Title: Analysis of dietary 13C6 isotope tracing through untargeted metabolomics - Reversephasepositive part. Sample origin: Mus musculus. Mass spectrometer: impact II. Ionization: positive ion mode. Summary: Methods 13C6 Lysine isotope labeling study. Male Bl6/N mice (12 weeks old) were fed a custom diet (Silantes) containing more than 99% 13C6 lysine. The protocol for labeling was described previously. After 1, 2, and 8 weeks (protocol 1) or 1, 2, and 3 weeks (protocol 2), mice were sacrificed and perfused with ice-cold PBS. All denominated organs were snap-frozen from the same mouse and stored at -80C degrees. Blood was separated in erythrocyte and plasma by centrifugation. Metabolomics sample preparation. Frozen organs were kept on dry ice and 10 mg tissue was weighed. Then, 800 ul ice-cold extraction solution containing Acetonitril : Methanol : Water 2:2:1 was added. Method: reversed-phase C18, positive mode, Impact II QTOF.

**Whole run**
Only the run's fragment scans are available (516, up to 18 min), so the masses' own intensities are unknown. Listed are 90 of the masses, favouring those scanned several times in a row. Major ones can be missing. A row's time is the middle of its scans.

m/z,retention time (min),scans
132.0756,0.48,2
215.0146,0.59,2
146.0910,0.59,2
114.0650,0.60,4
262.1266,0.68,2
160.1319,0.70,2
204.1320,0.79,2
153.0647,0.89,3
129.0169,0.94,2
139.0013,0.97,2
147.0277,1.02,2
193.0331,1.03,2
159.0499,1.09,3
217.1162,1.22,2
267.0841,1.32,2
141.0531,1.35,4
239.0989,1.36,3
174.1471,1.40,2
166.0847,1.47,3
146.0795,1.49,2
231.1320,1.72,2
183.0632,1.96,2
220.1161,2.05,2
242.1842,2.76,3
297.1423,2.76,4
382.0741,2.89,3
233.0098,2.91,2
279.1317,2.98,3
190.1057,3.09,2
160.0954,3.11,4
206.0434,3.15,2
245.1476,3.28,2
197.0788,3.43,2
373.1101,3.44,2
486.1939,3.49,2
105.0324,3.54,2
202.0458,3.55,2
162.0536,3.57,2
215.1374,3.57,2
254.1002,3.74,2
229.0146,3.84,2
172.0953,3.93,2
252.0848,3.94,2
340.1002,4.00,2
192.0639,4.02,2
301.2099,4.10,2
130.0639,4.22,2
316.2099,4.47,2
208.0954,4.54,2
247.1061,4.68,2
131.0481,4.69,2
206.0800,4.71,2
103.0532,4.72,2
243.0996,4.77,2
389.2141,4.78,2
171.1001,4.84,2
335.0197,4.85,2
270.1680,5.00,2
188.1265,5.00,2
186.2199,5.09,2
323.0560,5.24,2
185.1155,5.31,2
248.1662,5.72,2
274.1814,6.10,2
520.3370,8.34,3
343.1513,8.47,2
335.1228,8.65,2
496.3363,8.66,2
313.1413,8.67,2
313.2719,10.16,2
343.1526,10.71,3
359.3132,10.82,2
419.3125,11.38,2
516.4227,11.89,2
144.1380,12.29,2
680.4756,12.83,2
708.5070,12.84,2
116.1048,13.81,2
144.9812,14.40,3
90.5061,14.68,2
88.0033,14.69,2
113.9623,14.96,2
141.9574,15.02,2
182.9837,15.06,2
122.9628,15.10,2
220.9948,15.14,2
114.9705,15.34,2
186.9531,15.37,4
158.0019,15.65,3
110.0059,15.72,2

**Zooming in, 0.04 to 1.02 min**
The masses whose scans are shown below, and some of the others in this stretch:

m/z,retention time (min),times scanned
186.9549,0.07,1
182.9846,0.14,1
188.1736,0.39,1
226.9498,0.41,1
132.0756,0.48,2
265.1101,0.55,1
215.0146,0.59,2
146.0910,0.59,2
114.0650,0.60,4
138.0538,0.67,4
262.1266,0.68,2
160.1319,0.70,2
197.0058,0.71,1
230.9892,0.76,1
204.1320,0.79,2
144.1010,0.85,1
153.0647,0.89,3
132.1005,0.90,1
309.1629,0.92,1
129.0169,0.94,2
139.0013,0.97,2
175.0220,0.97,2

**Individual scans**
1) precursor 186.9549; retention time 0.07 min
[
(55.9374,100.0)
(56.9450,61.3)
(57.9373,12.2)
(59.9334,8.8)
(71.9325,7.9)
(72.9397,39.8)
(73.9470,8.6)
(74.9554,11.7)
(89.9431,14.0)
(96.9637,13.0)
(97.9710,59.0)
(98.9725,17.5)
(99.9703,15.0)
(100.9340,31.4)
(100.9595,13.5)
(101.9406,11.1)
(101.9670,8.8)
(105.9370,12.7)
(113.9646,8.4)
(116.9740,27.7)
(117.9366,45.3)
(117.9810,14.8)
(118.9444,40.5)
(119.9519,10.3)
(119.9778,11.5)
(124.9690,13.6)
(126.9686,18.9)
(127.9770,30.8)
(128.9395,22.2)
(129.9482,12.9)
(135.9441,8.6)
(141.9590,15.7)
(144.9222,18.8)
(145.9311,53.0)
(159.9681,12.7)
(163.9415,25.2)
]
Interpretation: Reads as inorganic or metal-containing ion. Confidence 0.80.

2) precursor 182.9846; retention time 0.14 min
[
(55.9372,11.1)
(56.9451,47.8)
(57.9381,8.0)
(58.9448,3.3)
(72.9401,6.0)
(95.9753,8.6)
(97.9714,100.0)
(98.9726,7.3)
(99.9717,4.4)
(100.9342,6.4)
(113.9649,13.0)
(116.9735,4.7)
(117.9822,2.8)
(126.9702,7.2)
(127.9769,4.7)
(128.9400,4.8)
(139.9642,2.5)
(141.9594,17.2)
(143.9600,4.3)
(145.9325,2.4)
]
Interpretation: Probably not a sample metabolite as such: iron adduct ion, FeC5H7N2O2+. Confidence 0.81.

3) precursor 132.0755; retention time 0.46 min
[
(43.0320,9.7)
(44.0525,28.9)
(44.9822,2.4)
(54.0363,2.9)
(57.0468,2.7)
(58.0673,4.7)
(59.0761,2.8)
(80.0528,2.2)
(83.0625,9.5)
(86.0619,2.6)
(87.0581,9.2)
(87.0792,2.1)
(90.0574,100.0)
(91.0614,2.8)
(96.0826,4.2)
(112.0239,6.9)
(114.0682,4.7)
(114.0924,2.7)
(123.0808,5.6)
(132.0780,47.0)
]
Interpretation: Ion formula C4H10N3O2+; adduct and structure open. A better scan would help confirm this. Much of the strong signal is not assigned to this ion.

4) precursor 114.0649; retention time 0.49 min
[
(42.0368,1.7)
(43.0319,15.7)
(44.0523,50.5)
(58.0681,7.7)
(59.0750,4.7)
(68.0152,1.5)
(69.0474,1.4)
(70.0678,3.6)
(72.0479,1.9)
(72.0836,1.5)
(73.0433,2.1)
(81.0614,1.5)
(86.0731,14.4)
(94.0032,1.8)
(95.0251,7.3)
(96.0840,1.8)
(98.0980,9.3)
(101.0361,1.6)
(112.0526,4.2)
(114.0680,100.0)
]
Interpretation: Likely formula C4H7N3O ([M+H]+, ion C4H8N3O+).

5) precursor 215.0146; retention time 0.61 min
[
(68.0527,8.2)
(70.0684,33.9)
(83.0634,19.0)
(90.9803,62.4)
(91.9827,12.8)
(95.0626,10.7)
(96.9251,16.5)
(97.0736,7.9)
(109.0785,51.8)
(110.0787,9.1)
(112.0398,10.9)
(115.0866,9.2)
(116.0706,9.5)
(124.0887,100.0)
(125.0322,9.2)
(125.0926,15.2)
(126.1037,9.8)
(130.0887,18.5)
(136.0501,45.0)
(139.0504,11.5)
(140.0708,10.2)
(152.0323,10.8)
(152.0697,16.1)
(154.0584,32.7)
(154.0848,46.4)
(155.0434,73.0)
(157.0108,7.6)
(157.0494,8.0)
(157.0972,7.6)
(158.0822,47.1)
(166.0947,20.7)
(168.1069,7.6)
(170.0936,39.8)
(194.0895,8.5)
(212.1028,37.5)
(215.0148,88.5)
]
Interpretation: Fragments with one fitting formula: 112.0398 C5H6NO2+.

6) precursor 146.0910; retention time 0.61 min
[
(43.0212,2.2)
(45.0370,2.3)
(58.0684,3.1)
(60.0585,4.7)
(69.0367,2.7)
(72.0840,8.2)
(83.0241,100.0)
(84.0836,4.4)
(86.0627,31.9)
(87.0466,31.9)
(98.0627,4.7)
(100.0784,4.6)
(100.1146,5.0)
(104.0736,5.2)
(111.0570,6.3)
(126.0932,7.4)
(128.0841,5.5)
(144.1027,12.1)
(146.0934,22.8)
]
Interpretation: [M+H]+ of C5H11N3O2; best candidate, uncertain: 4-guanidinobutanoic acid, NC(N)=NCCCC(=O)O. Confidence 0.60. Likely class: Carboxylic acids and derivatives.
Chance of each structure for C5H11N3O2 [M+H]+: 4-guanidinobutanoic acid, NC(N)=NCCCC(=O)O 0.60; 4-(hydrazinylmethylideneamino)butanoic acid, NN=CNCCCC(=O)O 0.08; none of these 0.32
Fragment ions: 83.0241 C3H3N2O+; 111.0570 C5H7N2O+ (H2O + NH3 lost); 146.0934 C5H12N3O2+ precursor

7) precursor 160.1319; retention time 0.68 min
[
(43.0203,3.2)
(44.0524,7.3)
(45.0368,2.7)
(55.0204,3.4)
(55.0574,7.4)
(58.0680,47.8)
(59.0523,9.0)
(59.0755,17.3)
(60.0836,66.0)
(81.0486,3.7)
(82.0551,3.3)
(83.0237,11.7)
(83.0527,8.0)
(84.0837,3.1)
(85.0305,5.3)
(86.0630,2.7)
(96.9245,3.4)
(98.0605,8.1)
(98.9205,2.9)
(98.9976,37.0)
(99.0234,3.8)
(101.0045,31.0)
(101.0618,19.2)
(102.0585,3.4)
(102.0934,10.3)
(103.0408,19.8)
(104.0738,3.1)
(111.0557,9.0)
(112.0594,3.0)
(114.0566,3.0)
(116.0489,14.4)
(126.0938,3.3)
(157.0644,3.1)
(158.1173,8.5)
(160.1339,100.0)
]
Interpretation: Ion formula C8H18NO2+; adduct and structure open. Much of the strong signal is not assigned to this ion.

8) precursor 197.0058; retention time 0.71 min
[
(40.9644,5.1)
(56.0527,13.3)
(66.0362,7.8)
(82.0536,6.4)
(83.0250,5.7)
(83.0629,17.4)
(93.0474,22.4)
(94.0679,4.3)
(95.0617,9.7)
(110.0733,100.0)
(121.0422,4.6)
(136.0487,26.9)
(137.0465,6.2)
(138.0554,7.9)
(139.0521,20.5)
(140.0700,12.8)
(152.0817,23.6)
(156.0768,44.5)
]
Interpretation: Unknown.

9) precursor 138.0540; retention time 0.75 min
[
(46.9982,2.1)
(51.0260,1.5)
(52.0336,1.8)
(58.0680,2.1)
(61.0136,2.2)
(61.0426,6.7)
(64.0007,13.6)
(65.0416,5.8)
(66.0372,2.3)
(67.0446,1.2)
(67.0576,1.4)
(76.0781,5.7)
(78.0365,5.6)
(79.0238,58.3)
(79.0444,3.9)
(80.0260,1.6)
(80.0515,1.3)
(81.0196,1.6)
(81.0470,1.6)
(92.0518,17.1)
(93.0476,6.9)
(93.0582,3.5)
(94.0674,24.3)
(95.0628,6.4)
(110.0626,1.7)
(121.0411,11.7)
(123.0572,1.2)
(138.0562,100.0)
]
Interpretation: Ion formula C7H8NO2+; adduct and structure open.

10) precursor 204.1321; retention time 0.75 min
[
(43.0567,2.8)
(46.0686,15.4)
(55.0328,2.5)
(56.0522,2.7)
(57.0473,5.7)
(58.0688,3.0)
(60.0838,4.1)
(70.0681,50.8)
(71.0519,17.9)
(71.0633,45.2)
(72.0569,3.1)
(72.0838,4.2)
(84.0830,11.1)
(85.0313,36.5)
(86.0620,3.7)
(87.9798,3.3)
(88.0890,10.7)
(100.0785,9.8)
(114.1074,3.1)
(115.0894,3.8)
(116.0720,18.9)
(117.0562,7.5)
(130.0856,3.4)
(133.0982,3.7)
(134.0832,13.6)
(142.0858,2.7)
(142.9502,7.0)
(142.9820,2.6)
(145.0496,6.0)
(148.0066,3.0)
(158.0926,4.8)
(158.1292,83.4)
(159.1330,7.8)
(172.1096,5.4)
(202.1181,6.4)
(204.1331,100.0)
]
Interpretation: Neutral losses: CH2O2 to 158.1292. Fragments with one fitting formula: 158.0926 C6H12N3O2+.

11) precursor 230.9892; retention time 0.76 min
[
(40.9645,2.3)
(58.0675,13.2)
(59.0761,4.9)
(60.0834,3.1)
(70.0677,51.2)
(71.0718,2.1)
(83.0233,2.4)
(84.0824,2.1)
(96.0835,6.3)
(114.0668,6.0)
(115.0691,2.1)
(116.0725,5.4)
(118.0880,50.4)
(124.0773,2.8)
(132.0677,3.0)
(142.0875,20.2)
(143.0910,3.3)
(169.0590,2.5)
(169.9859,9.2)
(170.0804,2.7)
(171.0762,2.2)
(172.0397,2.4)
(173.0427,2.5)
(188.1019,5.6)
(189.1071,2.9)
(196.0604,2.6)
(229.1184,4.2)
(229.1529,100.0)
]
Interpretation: No confident match or formula.

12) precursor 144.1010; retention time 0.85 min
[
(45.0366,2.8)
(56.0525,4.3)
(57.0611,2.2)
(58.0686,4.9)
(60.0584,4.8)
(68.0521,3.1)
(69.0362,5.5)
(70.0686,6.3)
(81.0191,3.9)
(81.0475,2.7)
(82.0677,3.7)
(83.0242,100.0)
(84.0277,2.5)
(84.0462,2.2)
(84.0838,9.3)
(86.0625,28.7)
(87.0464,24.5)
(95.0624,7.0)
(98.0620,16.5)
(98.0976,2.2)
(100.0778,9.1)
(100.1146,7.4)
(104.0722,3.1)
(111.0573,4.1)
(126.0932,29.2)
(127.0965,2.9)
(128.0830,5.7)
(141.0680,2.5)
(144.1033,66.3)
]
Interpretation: Ion formula C7H14NO2+; adduct and structure open. Much of the strong signal is not assigned to this ion.

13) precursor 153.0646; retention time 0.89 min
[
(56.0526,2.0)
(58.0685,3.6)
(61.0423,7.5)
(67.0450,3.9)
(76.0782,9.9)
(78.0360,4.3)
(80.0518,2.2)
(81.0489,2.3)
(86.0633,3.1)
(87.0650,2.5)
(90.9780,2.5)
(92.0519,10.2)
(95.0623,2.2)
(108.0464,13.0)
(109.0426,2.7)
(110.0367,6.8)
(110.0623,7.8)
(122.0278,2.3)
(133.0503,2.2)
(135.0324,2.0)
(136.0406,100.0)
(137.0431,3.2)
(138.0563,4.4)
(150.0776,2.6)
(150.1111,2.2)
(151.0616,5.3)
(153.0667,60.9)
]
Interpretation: Neutral losses: NH3 to 136.0406. Formula candidates: C7H9N2O2+ 0.86. The first would be C7H8N2O2 as [M+H]+. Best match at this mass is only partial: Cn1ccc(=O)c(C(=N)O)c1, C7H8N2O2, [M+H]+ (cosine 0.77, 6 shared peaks).

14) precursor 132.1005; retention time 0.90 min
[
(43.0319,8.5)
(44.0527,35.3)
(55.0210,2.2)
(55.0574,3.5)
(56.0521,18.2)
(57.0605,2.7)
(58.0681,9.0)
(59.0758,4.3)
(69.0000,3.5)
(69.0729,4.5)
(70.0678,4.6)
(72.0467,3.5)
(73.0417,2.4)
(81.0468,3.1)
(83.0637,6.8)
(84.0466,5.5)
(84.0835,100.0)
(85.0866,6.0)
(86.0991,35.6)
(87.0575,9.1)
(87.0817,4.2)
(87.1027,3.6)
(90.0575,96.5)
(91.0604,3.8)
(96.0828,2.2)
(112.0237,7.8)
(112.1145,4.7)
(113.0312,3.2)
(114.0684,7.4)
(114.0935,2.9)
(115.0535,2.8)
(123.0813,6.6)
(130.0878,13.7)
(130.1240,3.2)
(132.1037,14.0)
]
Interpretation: Best ion formula, uncertain: C6H14NO2+. Much of the strong signal is not assigned to this ion.

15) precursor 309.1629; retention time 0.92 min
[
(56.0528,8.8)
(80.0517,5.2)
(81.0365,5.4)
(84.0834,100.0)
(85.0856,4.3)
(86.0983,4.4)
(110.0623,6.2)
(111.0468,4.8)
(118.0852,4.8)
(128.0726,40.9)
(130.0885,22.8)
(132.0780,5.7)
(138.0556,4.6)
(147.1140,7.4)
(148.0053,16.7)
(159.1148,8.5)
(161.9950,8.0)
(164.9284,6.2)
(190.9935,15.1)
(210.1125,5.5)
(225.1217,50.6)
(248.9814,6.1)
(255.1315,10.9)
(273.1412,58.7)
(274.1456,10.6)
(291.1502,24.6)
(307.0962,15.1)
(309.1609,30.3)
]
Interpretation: Best ion formula, uncertain: C12H25N2O7+. This spectrum alone may not be enough to confirm it. Much of the strong signal is not assigned to this ion.

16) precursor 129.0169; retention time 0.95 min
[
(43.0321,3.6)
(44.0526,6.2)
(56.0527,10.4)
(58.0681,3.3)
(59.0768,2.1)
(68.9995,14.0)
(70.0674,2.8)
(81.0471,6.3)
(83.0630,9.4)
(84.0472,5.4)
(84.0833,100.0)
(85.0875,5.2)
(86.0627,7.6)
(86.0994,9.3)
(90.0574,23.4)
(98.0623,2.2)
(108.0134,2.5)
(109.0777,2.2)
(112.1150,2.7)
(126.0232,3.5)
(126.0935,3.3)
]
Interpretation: Best ion formula, uncertain: C5H5O4+. This spectrum alone may not be enough to confirm it. Much of the strong signal is not assigned to this ion.

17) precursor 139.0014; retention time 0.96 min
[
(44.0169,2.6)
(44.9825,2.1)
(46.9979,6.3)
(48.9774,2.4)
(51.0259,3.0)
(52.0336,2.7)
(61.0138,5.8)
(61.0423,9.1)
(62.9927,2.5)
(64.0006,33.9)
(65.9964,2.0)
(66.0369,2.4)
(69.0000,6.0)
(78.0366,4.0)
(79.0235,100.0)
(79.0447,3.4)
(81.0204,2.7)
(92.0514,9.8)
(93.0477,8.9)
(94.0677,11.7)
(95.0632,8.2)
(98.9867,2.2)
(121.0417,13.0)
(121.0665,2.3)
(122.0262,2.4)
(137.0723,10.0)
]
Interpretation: Ion formula C6H3O4+; adduct and structure open. May be an in-source fragment. Much of the strong signal is not assigned to this ion.

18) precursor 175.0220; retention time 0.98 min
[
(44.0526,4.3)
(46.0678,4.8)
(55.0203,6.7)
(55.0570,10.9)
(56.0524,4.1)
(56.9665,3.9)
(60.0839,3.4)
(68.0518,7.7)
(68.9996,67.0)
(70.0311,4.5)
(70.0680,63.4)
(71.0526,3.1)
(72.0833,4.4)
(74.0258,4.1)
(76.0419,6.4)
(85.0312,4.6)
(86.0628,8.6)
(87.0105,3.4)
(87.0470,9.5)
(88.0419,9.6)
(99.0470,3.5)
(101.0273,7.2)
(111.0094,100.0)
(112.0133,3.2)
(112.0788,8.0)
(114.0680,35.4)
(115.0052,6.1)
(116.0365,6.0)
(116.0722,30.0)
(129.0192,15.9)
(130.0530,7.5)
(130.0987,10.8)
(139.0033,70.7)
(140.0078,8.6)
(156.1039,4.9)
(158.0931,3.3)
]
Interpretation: Likely formula C6H6O6 ([M+H]+, ion C6H7O6+). Much of the strong signal is not assigned to this ion.

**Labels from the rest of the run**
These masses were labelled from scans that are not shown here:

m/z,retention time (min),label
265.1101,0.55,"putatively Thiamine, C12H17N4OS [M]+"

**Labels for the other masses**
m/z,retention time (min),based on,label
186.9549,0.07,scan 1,probably an inorganic or metal-containing ion
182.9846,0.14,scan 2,probably an iron adduct ion
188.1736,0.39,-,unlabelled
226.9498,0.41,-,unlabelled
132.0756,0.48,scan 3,probably C4H10N3O2+ (the spectrum may be mixed)
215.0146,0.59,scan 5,unlabelled
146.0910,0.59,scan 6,"tentatively 4-guanidinobutanoic acid, C5H11N3O2 [M+H]+"
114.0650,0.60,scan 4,probably C4H7N3O [M+H]+
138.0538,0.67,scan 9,probably C7H8NO2+
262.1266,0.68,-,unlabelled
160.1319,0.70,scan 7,probably C8H18NO2+ (the spectrum may be mixed)
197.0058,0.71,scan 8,unlabelled
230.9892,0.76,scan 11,unlabelled
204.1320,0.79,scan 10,unlabelled
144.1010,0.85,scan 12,probably C7H14NO2+ (the spectrum may be mixed)
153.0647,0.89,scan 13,unlabelled
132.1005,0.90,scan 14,tentatively C6H14NO2+ (the spectrum may be mixed)
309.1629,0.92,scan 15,tentatively C12H25N2O7+ (the spectrum may be mixed)
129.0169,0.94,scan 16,tentatively C5H5O4+ (the spectrum may be mixed)
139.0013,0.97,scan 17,probably C6H3O4+ (the spectrum may be mixed)
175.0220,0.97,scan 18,probably C6H6O6 [M+H]+ (the spectrum may be mixed)